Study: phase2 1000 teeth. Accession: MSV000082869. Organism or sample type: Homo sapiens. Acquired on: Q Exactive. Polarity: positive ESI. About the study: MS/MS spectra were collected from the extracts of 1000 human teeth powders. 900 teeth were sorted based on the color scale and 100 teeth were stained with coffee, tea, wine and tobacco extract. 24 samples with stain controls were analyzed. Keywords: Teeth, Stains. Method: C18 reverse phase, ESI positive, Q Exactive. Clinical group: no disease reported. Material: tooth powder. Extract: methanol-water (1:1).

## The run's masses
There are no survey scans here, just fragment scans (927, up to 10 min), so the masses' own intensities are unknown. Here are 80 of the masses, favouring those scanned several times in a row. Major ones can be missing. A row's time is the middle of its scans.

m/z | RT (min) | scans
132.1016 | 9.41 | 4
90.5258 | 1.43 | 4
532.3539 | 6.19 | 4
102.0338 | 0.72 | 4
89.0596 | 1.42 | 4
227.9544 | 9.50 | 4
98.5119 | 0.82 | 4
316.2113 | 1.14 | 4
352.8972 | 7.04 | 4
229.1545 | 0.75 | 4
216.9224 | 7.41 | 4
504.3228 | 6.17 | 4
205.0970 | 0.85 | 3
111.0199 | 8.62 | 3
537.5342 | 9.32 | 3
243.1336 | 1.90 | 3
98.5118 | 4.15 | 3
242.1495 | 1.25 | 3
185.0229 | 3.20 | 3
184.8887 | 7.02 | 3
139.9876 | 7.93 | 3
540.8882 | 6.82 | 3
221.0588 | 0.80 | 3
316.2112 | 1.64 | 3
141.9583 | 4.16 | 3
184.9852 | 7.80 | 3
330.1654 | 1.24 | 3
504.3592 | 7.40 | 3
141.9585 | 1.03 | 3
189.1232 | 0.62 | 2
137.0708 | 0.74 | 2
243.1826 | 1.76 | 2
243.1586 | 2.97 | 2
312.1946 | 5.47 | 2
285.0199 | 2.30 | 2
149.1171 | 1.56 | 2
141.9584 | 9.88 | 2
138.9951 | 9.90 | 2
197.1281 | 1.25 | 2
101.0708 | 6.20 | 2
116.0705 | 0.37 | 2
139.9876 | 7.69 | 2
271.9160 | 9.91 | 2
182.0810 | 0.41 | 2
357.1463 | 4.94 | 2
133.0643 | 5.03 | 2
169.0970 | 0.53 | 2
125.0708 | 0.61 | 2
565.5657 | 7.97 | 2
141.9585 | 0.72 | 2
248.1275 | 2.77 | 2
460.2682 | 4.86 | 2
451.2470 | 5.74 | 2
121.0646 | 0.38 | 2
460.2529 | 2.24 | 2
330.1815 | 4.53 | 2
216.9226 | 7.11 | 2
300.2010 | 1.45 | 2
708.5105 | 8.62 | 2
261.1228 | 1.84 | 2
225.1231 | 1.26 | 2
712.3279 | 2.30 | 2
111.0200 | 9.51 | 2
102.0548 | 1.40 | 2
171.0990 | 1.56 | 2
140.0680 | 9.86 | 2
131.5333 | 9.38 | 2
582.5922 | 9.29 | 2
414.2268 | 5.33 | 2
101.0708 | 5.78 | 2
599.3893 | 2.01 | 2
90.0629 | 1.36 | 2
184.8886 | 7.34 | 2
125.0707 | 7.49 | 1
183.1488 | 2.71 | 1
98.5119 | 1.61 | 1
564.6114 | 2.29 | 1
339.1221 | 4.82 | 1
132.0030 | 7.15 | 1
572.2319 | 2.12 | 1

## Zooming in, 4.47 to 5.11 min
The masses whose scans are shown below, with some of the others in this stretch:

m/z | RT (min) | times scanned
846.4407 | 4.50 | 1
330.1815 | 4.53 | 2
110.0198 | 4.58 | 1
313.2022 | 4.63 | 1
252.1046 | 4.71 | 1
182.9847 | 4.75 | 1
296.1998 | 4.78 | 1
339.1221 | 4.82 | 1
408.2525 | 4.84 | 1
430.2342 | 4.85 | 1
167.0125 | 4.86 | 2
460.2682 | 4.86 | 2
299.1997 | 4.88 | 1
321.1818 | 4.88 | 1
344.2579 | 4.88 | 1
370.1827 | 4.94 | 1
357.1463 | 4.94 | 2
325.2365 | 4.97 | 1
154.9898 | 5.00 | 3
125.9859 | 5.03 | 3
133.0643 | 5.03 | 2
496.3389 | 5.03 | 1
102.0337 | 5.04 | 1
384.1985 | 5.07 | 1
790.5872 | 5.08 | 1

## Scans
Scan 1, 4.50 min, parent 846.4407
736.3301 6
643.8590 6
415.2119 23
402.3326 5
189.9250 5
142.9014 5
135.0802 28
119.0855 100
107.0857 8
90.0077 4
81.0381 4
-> Tentative composition C48H64NO12+. This ion alone may not settle the call. Confidence 0.66.
Annotated peaks: 736.3301: C40H50NO12+; 415.2119: C24H31O6+; 135.0802: C9H11O+; 119.0855: C9H11+; 107.0857: C8H11+

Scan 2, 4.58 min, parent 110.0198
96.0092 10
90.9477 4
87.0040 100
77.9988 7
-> Reads as inorganic or metal-containing ion. Confidence 0.92.

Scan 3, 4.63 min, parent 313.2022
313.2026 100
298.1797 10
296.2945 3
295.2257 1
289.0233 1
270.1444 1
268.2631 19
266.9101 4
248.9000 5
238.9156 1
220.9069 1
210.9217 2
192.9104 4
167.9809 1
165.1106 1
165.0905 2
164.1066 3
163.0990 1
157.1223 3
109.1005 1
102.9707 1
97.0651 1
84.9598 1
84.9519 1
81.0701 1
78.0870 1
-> By mass alone: 157.1223 C9H17O2+, 81.0701 C6H9+.

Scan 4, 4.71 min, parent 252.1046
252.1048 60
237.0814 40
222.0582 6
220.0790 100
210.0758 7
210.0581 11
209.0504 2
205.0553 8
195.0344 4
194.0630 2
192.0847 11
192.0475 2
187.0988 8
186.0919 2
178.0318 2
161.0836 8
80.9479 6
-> Ion C13H18NO2S+, likely [M+H]+ of C13H17NO2S; structure open. Confidence 0.71.
Annotated peaks: 252.1048: C13H18NO2S+ (precursor); 237.0814: C12H15NO2S+•; 222.0582: C11H12NO2S+ loss of C2H6; 220.0790: C12H14NOS+ loss of CH4O; 210.0581: C10H12NO2S+ loss of C3H6; 192.0847: C11H14NS+ loss of C2H4O2

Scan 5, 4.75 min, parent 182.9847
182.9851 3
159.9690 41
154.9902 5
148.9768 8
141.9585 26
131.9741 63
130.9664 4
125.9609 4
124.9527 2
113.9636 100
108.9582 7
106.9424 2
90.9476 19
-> Likely iron adduct ion: FeC5H7N2O2+. Confidence 0.91.

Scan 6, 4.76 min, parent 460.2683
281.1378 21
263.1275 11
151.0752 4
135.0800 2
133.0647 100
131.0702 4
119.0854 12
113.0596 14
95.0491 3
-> Tentative composition C26H38NO6+. Confidence 0.84.
Annotated peaks: 281.1378: C15H21O5+; 263.1275: C15H19O4+; 133.0647: C9H9O+; 119.0854: C9H11+; 113.0596: C6H9O2+

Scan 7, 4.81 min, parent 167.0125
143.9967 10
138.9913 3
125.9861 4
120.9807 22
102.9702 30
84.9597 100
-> Reads as inorganic or metal-containing ion. Confidence 0.80.

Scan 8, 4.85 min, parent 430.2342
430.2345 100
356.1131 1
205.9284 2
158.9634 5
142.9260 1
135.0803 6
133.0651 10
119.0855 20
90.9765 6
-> Ion C26H33NNaO3+, likely [M+Na]+ of C26H33NO3; structure open. This ion alone may not settle the call. Confidence 0.82.
Annotated peaks: 430.2345: C26H33NNaO3+ (precursor); 135.0803: C9H11O+; 133.0651: C9H9O+; 119.0855: C9H11+

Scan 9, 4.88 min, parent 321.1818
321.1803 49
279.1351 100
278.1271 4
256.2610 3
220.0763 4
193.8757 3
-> Ion C18H21N6+, likely [M+H]+ of C18H20N6; structure open. This scan alone may not settle the call. Confidence 0.70.
Annotated peaks: 321.1803: C18H21N6+ (precursor); 279.1351: C15H15N6+ loss of C3H6

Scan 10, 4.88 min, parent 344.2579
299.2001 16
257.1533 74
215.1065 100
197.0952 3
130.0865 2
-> Tentative composition C22H34NO2+. Confidence 0.81.
Annotated peaks: 299.2001: C20H27O2+ loss of C2H7N; 257.1533: C17H21O2+ loss of C5H13N; 215.1065: C14H15O2+

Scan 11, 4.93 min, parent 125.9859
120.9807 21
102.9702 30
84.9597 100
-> Likely calcium adduct ion: CaC3H4NO2+. Confidence 0.65.

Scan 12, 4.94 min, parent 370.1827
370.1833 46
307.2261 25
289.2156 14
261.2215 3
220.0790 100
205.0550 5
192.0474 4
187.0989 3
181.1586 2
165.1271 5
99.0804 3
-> Candidate ion formulas, none certain: C22H28NO2S+, score 0.39.

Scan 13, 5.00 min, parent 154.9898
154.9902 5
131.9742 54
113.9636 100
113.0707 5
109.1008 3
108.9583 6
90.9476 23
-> Reads as inorganic or metal-containing ion. Confidence 0.80.

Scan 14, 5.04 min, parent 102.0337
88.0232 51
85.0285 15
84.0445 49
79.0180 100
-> No confident match or formula.

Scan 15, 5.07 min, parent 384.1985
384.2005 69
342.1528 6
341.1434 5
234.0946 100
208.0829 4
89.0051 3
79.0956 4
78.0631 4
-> Candidate ion formulas, none certain: C23H30NO2S+, score 0.35.

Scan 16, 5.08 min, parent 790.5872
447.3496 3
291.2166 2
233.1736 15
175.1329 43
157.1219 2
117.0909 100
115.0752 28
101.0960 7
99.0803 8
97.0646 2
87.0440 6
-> Likely CC(O)COC(C)COC(C)COC(C)COC(C)COC(C)COC(C)COC(C)COC(C)COC(C)COC(C)COC(C)COC(C)CO (C39H80O14, [M+NH4]+). Confidence 0.76.
Annotated peaks: 233.1736: C12H25O4+; 175.1329: C9H19O3+; 117.0909: C6H13O2+; 115.0752: C6H11O2+; 101.0960: C6H13O+; 99.0803: C6H11O+; 87.0440: C4H7O2+
Chance of each structure for C39H80O14 [M+NH4]+: CC(O)COC(C)COC(C)COC(C)COC(C)COC(C)COC(C)COC(C)COC(C)COC(C)COC(C)COC(C)COC(C)CO 0.76; none of these 0.24

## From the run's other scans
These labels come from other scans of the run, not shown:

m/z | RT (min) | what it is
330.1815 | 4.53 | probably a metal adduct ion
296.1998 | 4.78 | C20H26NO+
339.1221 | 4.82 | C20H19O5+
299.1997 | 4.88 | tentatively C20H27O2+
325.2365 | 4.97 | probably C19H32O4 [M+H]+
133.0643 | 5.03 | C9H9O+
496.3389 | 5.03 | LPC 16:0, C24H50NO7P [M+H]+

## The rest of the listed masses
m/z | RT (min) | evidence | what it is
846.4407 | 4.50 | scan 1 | tentatively C48H64NO12+
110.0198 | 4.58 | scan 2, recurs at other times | probably an inorganic or metal-containing ion (perhaps background, or a peak's tail)
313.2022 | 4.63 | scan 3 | not assigned
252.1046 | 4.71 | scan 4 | probably C13H17NO2S [M+H]+
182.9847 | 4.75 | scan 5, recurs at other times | probably an iron adduct ion (perhaps background, or a peak's tail)
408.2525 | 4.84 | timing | probably [M+H]+ of the molecule that gives 430.2342 (C26H33NO3)
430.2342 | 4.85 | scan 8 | probably C26H33NO3 [M+Na]+
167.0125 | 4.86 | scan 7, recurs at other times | probably an inorganic or metal-containing ion (perhaps background, or a peak's tail)
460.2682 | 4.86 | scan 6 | tentatively C26H38NO6+
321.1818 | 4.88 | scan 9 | probably C18H20N6 [M+H]+
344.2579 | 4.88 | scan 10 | tentatively C22H34NO2+
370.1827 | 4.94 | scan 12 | not assigned
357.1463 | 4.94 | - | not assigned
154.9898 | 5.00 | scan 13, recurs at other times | probably an inorganic or metal-containing ion (perhaps background, or a peak's tail)
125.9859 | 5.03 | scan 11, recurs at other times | probably a calcium adduct ion (perhaps background, or a peak's tail)
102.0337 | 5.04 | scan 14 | not assigned
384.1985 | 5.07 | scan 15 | not assigned
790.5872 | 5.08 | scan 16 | likely CC(O)COC(C)COC(C)COC(C)COC(C)COC(C)COC(C)COC(C)COC(C)COC(C)COC(C)COC(C)COC(C)CO, C39H80O14 [M+NH4]+, usually a lab contaminant

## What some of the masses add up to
- At 4.85 min, 2 masses probably come from one molecule, C26H33NO3: 430.2342 [M+Na]+ and 408.2525 [M+H]+.